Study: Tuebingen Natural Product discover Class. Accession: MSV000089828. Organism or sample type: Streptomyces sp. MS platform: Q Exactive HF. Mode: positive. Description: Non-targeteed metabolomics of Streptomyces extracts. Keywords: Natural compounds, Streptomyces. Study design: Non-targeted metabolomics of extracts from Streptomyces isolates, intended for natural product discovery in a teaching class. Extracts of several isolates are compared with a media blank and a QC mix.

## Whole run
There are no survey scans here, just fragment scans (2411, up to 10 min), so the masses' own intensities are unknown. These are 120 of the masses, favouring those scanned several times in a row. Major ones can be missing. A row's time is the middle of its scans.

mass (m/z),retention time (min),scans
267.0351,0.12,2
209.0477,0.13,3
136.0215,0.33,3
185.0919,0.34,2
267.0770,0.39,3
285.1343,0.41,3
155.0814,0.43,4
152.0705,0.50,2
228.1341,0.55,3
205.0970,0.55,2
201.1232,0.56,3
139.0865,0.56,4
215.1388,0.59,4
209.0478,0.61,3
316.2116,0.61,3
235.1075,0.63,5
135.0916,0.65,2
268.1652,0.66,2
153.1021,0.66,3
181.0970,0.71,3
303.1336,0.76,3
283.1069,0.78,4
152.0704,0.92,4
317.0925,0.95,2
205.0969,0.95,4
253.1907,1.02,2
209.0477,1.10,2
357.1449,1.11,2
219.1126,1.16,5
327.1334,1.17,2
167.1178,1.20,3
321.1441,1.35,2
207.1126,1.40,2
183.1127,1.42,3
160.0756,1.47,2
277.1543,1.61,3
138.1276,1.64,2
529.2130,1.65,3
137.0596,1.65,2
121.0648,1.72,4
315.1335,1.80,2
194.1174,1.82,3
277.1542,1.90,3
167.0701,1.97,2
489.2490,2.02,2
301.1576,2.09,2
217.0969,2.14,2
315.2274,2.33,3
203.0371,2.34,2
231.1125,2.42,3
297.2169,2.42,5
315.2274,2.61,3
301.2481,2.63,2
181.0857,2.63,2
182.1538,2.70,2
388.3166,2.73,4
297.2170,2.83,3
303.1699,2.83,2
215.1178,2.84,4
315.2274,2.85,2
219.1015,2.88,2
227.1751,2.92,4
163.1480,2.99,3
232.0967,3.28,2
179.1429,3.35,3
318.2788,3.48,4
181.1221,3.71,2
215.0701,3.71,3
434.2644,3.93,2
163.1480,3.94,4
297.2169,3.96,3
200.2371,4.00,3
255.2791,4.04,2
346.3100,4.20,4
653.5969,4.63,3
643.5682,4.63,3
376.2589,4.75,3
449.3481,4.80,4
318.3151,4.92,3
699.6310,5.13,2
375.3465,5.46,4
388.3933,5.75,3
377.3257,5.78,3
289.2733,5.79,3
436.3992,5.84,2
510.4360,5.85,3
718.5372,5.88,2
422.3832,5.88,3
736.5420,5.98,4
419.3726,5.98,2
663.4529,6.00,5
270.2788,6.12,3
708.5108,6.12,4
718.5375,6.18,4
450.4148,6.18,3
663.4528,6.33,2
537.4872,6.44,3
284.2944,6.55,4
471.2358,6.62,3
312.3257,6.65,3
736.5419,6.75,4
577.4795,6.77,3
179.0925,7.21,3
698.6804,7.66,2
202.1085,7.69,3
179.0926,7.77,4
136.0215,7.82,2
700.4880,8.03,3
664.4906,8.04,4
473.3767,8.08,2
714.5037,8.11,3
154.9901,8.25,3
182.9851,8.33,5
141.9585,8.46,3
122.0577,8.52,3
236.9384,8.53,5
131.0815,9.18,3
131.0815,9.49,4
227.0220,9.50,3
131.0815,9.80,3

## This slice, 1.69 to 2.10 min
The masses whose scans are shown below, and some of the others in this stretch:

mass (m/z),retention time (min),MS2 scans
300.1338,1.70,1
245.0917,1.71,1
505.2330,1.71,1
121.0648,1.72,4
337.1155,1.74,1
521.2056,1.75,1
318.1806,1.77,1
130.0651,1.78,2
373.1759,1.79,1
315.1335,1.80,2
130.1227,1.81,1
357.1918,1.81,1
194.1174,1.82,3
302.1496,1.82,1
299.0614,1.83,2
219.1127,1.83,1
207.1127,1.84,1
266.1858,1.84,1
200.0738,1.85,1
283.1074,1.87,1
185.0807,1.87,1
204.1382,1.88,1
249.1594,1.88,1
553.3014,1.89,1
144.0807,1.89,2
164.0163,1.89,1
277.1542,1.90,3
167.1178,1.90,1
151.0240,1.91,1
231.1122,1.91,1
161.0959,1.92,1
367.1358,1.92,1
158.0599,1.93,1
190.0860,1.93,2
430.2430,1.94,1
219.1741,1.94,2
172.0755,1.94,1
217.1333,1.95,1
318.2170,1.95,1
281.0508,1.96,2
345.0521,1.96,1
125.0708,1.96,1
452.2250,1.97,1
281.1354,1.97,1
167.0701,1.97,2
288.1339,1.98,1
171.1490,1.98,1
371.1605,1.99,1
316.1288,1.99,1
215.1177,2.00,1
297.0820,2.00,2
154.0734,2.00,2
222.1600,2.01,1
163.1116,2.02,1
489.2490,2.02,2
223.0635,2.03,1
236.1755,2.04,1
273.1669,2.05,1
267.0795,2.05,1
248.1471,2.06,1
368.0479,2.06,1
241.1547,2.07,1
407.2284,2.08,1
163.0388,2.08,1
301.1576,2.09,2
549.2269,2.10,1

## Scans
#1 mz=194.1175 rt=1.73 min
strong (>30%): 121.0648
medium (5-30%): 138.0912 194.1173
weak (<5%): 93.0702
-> Ion C11H16NO2+, likely [M+H]+ of C11H15NO2; structure open. Estimated probability 0.97. Class: Phenols.
Candidates for C11H15NO2 [M+H]+, with the chance of each:
N-[2-(4-hydroxyphenyl)ethyl]propanamide, CCC(=O)NCCc1ccc(O)cc1 48%
not listed 52%
Peak assignments:
194.1173 = C11H16NO2+ (precursor)
138.0912 = C8H12NO+ loss of C3H4O
121.0648 = C8H9O+ loss of C3H7NO

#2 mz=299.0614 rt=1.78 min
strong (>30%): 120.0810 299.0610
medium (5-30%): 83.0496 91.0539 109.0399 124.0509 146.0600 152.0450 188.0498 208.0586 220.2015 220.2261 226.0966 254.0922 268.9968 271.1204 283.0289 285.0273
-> By mass alone: 124.0509 C5H6N3O+, 109.0399 C5H5N2O+, 91.0539 C7H7+, 83.0496 C5H7O+. Often a marker: 91.0539 (benzyl or tropylium); isomers are possible.

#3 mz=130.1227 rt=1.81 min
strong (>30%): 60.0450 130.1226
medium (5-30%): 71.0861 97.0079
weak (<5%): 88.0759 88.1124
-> Ion C7H16NO+, likely [M+H]+ of C7H15NO; structure open. Estimated probability 0.96.
Candidates for C7H15NO [M+H]+, with the chance of each:
N-pentylacetamide, CCCCCNC(C)=O 7%
N-(3-Methylbutyl)acetamide, CC(=O)NCCC(C)C 4%
not listed 89%
Peak assignments:
130.1226 = C7H16NO+ (precursor)
71.0861 = C5H11+ loss of C2H5NO
60.0450 = C2H6NO+ loss of C5H10

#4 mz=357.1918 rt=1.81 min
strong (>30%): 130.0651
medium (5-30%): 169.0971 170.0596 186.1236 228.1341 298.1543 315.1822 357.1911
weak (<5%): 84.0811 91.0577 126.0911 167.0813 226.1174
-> Ion C19H25N4O3+, likely [M+H]+ of C19H24N4O3; structure open. Estimated probability 0.95.
Candidates for C19H24N4O3 [M+H]+, with the chance of each:
CC(=O)NCCCCC1NC(=O)C(Cc2c[nH]c3ccccc23)NC1=O (in silico) 16%
not listed 84%
Peak assignments:
357.1911 = C19H25N4O3+ (precursor)
315.1822 = C17H23N4O2+ loss of C2H2O
298.1543 = C17H20N3O2+ loss of C2H5NO
228.1341 = C10H18N3O3+
186.1236 = C8H16N3O2+
170.0596 = C11H8NO+
169.0971 = C8H13N2O2+
167.0813 = C8H11N2O2+
130.0651 = C9H8N+

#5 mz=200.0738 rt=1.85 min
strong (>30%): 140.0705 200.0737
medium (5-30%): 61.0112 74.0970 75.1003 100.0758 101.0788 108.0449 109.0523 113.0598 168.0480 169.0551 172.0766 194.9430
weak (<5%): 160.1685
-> Formula candidates: C9H14NO2S+ 0.24. By mass alone: 140.0705 C7H10NO2+, 113.0598 C6H9O2+, 108.0449 C6H6NO+, 100.0758 C5H10NO+.

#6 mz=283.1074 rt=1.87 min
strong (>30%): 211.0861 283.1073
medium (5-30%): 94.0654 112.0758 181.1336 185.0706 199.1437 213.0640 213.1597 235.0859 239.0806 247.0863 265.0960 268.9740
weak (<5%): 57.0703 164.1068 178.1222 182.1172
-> Ion C16H15N2O3+, likely [M+H]+ of C16H14N2O3; structure open. Estimated probability 0.81.
Peak assignments:
283.1073 = C16H15N2O3+ (precursor)
247.0863 = C16H11N2O+ loss of 2 H2O
235.0859 = C15H11N2O+ loss of CH4O2
211.0861 = C13H11N2O+ loss of C3H4O2
185.0706 = C11H9N2O+ loss of C5H6O2
112.0758 = C6H10NO+
94.0654 = C6H8N+
57.0703 = C4H9+

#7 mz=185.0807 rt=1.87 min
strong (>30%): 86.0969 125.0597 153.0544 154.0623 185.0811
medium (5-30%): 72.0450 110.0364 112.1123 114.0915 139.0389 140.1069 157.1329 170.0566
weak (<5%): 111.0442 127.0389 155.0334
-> Losses from the precursor: CH4O to 153.0544, C2H4O2 to 125.0597. By mass alone: 170.0566 C6H8N3O3+, 153.0544 C8H9O3+, 139.0389 C7H7O3+, 125.0597 C7H9O2+.

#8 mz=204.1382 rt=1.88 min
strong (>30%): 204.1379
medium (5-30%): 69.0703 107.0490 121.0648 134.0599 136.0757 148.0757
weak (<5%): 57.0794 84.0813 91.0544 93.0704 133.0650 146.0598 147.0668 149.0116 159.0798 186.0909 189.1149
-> Ion formula C13H18NO+; adduct and structure open. Estimated probability 0.98.
Peak assignments:
204.1379 = C13H18NO+ (precursor)
189.1149 = C12H15NO+•
159.0798 = C11H11O+ loss of C2H7N
148.0757 = C9H10NO+ loss of C4H8
146.0598 = C9H8NO+ loss of C4H10
136.0757 = C8H10NO+ loss of C5H8
134.0599 = C8H8NO+ loss of C5H10
133.0650 = C9H9O+ loss of C4H9N
121.0648 = C8H9O+ loss of C5H9N
107.0490 = C7H7O+ loss of C6H11N
93.0704 = C7H9+
91.0544 = C7H7+
84.0813 = C5H10N+
69.0703 = C5H9+

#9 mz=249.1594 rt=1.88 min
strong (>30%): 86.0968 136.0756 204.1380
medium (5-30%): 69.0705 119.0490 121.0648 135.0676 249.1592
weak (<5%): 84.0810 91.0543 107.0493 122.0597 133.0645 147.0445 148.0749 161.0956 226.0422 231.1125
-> Ion formula probably C14H21N2O2+. Estimated probability 0.88.
Peak assignments:
249.1592 = C14H21N2O2+ (precursor)
204.1380 = C13H18NO+ loss of CH3NO
136.0756 = C8H10NO+
121.0648 = C8H9O+
119.0490 = C8H7O+
91.0543 = C7H7+
86.0968 = C5H12N+
84.0810 = C5H10N+
69.0705 = C5H9+

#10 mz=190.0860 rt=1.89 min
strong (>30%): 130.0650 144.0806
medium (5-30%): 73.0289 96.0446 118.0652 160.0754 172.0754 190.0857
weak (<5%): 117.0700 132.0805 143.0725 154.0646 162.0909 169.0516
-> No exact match. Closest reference: Indolelactic acid, O=C(O)C(O)Cc1c[nH]c2ccccc12 ([M+H]+ 206.0812), shifted by -15.9949 (-O). That gives C11H11NO2 ([M+H]+). The formula is firmer than the structure.
Peak assignments:
190.0857 = C11H12NO2+ (precursor)
172.0754 = C11H10NO+ loss of H2O
160.0754 = C10H10NO+ loss of CH2O
154.0646 = C11H8N+ loss of 2 H2O
144.0806 = C10H10N+ loss of CH2O2
132.0805 = C9H10N+ loss of C2H2O2
130.0650 = C9H8N+ loss of C2H4O2
118.0652 = C8H8N+ loss of C3H4O2
117.0700 = C9H9+ loss of C2H3NO2

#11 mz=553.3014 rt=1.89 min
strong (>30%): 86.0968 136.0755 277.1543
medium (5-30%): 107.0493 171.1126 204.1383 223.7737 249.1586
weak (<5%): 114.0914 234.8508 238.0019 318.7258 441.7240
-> Ion formula C30H41N4O6+; adduct and structure open. Estimated probability 0.99. Class: Carboxylic acids and derivatives.
Peak assignments:
277.1543 = C15H21N2O3+
204.1383 = C13H18NO+
171.1126 = C8H15N2O2+
136.0755 = C8H10NO+
114.0914 = C6H12NO+
107.0493 = C7H7O+
86.0968 = C5H12N+

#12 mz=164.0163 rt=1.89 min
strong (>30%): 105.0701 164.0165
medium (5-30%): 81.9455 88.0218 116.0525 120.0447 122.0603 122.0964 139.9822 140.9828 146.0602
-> Not annotated.

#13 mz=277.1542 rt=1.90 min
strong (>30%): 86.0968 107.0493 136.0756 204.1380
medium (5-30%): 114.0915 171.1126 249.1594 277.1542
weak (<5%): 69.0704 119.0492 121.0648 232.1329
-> [M+H]+, C15H20N2O3, CC(C)CC1NC(=O)C(Cc2ccc(O)cc2)NC1=O, Cyclo(Tyr-Leu) [level 2] No standard was run, so an isomer is possible. Class: Organic acids and derivatives > Carboxylic acids and derivatives.
Peak assignments:
277.1542 = C15H21N2O3+ (precursor)
249.1594 = C14H21N2O2+ loss of CO
232.1329 = C14H18NO2+ loss of CH3NO
204.1380 = C13H18NO+ loss of C2H3NO2
171.1126 = C8H15N2O2+
136.0756 = C8H10NO+
121.0648 = C8H9O+
119.0492 = C8H7O+
114.0915 = C6H12NO+
107.0493 = C7H7O+
86.0968 = C5H12N+
69.0704 = C5H9+

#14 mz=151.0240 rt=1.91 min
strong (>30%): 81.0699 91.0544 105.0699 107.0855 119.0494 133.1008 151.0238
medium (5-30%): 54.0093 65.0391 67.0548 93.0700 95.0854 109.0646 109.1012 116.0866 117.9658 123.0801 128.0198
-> No annotation.

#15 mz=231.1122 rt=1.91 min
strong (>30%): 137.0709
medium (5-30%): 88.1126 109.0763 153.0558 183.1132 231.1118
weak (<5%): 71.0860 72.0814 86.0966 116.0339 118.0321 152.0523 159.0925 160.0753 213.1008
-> Ion C13H15N2O2+, likely [M+H]+ of C13H14N2O2; structure open. This scan alone may not settle the call. Estimated probability 0.72.
Peak assignments:
231.1118 = C13H15N2O2+ (precursor)
137.0709 = C7H9N2O+ loss of C6H6O
109.0763 = C6H9N2+
72.0814 = C4H10N+

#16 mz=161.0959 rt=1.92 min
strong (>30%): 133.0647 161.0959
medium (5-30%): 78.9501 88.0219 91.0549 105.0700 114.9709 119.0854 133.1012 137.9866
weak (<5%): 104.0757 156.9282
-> Ion formula C11H13O+; adduct and structure open. Estimated probability 1.00.
Peak assignments:
161.0959 = C11H13O+ (precursor)
133.1012 = C10H13+ loss of CO
133.0647 = C9H9O+ loss of C2H4
119.0854 = C9H11+ loss of C2H2O
105.0700 = C8H9+ loss of C3H4O
91.0549 = C7H7+ loss of C4H6O

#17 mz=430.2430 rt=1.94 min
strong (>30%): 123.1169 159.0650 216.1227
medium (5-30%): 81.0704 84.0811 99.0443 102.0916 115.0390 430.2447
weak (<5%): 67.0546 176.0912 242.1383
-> Ion formula C21H36NO8+; adduct and structure open. Estimated probability 0.99. Class: Carboxylic acids and derivatives.
Peak assignments:
430.2447 = C21H36NO8+ (precursor)
216.1227 = C10H18NO4+
176.0912 = C7H14NO4+
159.0650 = C7H11O4+
123.1169 = C9H15+
115.0390 = C5H7O3+
102.0916 = C5H12NO+
99.0443 = C5H7O2+
84.0811 = C5H10N+
81.0704 = C6H9+

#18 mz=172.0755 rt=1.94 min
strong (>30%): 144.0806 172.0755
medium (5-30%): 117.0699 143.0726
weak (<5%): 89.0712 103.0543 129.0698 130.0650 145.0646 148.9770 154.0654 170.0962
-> Appears at about the same time as scan 10, and together they fit one molecule, C11H11NO2, as [M+H]+ there and [M+H-H2O]+ here. The ion is then C11H10NO+.
Peak assignments:
172.0755 = C11H10NO+ (precursor)
145.0646 = C10H9O+ loss of HCN
144.0806 = C10H10N+ loss of CO
130.0650 = C9H8N+ loss of C2H2O
117.0699 = C9H9+ loss of C2HNO

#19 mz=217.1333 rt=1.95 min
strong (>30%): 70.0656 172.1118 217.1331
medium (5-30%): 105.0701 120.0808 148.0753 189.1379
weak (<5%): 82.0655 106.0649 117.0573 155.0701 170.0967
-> Ion formula C13H17N2O+; adduct and structure open. May be an in-source fragment. Estimated probability 1.00.
Peak assignments:
217.1331 = C13H17N2O+ (precursor)
189.1379 = C12H17N2+ loss of CO
172.1118 = C12H14N+ loss of CH3NO
148.0753 = C9H10NO+ loss of C4H7N
120.0808 = C8H10N+ loss of C5H7NO
106.0649 = C7H8N+
105.0701 = C8H9+
82.0655 = C5H8N+
70.0656 = C4H8N+

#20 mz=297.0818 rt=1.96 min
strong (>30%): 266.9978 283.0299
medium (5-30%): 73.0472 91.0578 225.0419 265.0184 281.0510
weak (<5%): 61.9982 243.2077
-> Reads as iron adduct ion (FeC10H25O4S+). Estimated probability 0.68.

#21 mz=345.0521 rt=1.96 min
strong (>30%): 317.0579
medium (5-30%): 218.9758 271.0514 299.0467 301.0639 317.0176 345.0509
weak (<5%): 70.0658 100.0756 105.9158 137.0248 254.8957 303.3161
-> Losses from the precursor: CO to 317.0579, CO2 to 301.0639.

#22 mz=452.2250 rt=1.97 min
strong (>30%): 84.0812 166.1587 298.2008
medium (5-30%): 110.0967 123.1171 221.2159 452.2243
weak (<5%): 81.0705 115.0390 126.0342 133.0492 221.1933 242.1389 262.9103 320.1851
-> [M+Na]+ of C21H35NO8; best candidate, uncertain: COC(=O)CCC(=O)OCCN1C(C)(C)CC(OC(=O)CCC(=O)OC)CC1(C)C. Estimated probability 0.52.
Candidates for C21H35NO8 [M+Na]+, with the chance of each:
COC(=O)CCC(=O)OCCN1C(C)(C)CC(OC(=O)CCC(=O)OC)CC1(C)C 52%
not listed 48%
Peak assignments:
452.2243 = C21H35NNaO8+ (precursor)
298.2008 = C16H28NO4+
166.1587 = C11H20N+
123.1171 = C9H15+
110.0967 = C7H12N+
84.0812 = C5H10N+
81.0705 = C6H9+

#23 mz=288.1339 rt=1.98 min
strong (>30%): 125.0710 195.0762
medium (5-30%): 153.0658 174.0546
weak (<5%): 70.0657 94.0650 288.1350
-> Ion formula C15H18N3O3+; adduct and structure open. Estimated probability 1.00.
Peak assignments:
288.1350 = C15H18N3O3+ (precursor)
195.0762 = C9H11N2O3+ loss of C6H7N
174.0546 = C10H8NO2+
153.0658 = C7H9N2O2+
125.0710 = C6H9N2O+

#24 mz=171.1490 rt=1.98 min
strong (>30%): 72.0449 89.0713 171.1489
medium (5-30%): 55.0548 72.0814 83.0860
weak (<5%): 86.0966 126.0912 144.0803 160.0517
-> Ion C9H19N2O+, likely [M+H]+ of C9H18N2O; structure open. Estimated probability 0.90.
Candidates for C9H18N2O [M+H]+, with the chance of each:
3-Cyclohexyl-1,1-dimethylurea, CN(C)C(=O)NC1CCCCC1 28%
not listed 72%
Peak assignments:
171.1489 = C9H19N2O+ (precursor)
126.0912 = C7H12NO+ loss of C2H7N
89.0713 = C3H9N2O+ loss of C6H10
83.0860 = C6H11+ loss of C3H8N2O
72.0814 = C4H10N+ loss of C5H9NO
72.0449 = C3H6NO+ loss of C6H13N
55.0548 = C4H7+

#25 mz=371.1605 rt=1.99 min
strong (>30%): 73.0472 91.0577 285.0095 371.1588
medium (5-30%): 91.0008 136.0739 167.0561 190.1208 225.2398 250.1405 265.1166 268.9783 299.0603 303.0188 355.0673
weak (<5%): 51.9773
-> Reads as siloxane background ion. Estimated probability 0.95.

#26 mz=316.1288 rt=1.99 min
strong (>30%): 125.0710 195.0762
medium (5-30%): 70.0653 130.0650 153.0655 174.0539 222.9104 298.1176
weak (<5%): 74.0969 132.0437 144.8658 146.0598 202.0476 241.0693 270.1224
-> Ion C16H18N3O4+, likely [M+H]+ of C16H17N3O4; structure open. Estimated probability 0.98.
Candidates for C16H17N3O4 [M+H]+, with the chance of each:
Asperochramide D, O=C1NC(CC2(O)C(=O)Nc3ccccc32)C(=O)N2CCCC12 8%
O=CNc1ccccc1C(=O)CC1NC(=O)C2CCCN2C1=O (in silico) 4%
not listed 88%
Peak assignments:
195.0762 = C9H11N2O3+
153.0655 = C7H9N2O2+
146.0598 = C9H8NO+
132.0437 = C8H6NO+
130.0650 = C9H8N+
125.0710 = C6H9N2O+
74.0969 = C4H12N+
70.0653 = C4H8N+

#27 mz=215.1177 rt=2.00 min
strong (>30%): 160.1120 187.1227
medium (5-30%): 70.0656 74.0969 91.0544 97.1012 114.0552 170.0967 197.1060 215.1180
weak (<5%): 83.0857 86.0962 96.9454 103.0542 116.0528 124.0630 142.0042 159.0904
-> Ion formula C13H15N2O+; adduct and structure open. Estimated probability 0.97.
Peak assignments:
215.1180 = C13H15N2O+ (precursor)
187.1227 = C12H15N2+ loss of CO
170.0967 = C12H12N+ loss of CH3NO
160.1120 = C11H14N+ loss of C2HNO
91.0544 = C7H7+
70.0656 = C4H8N+

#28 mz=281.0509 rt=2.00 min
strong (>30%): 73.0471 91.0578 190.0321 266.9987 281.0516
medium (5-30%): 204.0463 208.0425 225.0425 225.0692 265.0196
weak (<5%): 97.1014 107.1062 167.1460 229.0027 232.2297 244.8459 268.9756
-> Reads as siloxane background ion. Estimated probability 0.95.

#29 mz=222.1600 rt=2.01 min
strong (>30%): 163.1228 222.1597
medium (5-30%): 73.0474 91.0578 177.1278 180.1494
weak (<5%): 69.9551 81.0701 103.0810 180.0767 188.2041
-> Ion C12H20N3O+, likely [M+H]+ of C12H19N3O; structure open. Estimated probability 0.85.
Peak assignments:
222.1597 = C12H20N3O+ (precursor)
180.1494 = C10H18N3+ loss of C2H2O
163.1228 = C10H15N2+ loss of C2H5NO

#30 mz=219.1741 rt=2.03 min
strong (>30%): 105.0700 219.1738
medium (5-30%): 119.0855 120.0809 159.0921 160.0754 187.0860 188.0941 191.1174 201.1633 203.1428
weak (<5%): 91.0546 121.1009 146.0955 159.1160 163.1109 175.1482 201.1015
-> Losses from the precursor: H2O to 201.1633. By mass alone: 121.1009 C9H13+, 119.0855 C9H11+, 105.0700 C8H9+, 91.0546 C7H7+.

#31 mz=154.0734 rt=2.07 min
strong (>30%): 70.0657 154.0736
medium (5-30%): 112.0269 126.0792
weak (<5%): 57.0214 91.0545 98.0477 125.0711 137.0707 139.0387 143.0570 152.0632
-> Losses from the precursor: C3H6 to 112.0269.

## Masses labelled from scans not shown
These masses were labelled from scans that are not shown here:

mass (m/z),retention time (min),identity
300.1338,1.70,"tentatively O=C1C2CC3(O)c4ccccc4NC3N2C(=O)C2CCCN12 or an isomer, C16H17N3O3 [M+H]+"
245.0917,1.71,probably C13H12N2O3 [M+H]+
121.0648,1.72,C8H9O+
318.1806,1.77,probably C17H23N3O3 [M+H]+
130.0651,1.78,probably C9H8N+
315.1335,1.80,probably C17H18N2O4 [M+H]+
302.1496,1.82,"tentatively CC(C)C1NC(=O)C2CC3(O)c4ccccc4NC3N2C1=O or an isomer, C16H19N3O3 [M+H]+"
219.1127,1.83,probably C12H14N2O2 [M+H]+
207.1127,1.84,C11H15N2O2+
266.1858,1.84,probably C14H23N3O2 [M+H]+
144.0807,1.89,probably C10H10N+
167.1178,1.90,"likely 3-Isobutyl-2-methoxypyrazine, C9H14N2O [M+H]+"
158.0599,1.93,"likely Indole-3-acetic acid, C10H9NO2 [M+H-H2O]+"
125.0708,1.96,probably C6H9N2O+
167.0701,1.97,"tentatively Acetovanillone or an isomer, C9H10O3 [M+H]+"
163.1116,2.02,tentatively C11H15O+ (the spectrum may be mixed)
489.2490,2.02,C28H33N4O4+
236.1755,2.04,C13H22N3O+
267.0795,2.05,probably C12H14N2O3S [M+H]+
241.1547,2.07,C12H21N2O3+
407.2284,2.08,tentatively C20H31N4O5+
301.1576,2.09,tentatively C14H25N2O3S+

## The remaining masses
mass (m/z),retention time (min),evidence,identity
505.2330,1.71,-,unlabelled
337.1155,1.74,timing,probably [M+Na]+ of the molecule that gives 315.1335 (C17H18N2O4)
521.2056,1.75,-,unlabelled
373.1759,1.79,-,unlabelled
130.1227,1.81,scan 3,probably C7H15NO [M+H]+
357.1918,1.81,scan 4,probably C19H24N4O3 [M+H]+
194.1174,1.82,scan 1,probably C11H15NO2 [M+H]+
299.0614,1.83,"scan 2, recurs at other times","unlabelled (perhaps background, or a peak's tail)"
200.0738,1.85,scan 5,unlabelled
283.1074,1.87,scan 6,probably C16H14N2O3 [M+H]+
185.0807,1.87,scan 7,unlabelled
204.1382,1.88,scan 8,C13H18NO+
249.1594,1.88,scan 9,tentatively C14H21N2O2+
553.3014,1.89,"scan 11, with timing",probably [2M+H]+ of the molecule that gives 277.1542 (putatively Cyclo(Tyr-Leu) or an isomer)
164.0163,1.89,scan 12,unlabelled
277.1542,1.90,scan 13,"putatively Cyclo(Tyr-Leu) or an isomer, C15H20N2O3 [M+H]+"
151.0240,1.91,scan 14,unlabelled
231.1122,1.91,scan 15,probably C13H14N2O2 [M+H]+
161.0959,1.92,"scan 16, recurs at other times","C11H13O+ (perhaps background, or a peak's tail)"
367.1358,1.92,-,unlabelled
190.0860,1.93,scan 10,probably C11H11NO2 [M+H]+
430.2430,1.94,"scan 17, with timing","probably [M+H]+ of the molecule that gives 452.2250 (C21H35NO8), usually a lab contaminant"
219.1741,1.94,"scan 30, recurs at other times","unlabelled (perhaps background, or a peak's tail)"
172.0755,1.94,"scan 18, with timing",probably [M+H-H2O]+ of the molecule that gives 190.0860 (C11H11NO2)
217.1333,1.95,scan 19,C13H17N2O+
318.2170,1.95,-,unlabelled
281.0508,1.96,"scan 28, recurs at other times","probably a siloxane background ion (perhaps background, or a peak's tail)"
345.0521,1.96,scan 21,unlabelled
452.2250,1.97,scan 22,"tentatively COC(=O)CCC(=O)OCCN1C(C)(C)CC(OC(=O)CCC(=O)OC)CC1(C)C, C21H35NO8 [M+Na]+, usually a lab contaminant"
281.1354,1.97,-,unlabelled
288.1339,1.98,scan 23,C15H18N3O3+
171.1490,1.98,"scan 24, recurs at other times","probably C9H18N2O [M+H]+ (perhaps background, or a peak's tail)"
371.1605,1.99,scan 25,probably a siloxane background ion
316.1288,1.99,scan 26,probably C16H17N3O4 [M+H]+
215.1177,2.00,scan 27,C13H15N2O+
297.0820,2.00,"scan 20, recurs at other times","probably an iron adduct ion (perhaps background, or a peak's tail)"
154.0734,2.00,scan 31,unlabelled
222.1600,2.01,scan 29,probably C12H19N3O [M+H]+
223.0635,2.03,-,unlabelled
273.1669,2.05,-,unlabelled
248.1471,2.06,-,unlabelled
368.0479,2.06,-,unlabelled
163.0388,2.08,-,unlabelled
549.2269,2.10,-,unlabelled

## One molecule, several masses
- At 1.80 min, 2 masses probably come from one molecule, C17H18N2O4: 315.1335 [M+H]+ and 337.1155 [M+Na]+.
- At 1.90 min, 2 masses probably come from one molecule, putatively Cyclo(Tyr-Leu) or an isomer (C15H20N2O3): 277.1542 [M+H]+ and 553.3014 [2M+H]+.
- At 1.93 min, 2 masses probably come from one molecule, C11H11NO2: 190.0860 [M+H]+ and 172.0755 [M+H-H2O]+.
- At 1.97 min, 2 masses probably come from one molecule, tentatively COC(=O)CCC(=O)OCCN1C(C)(C)CC(OC(=O)CCC(=O)OC)CC1(C)C (C21H35NO8), usually a lab contaminant: 452.2250 [M+Na]+ and 430.2430 [M+H]+.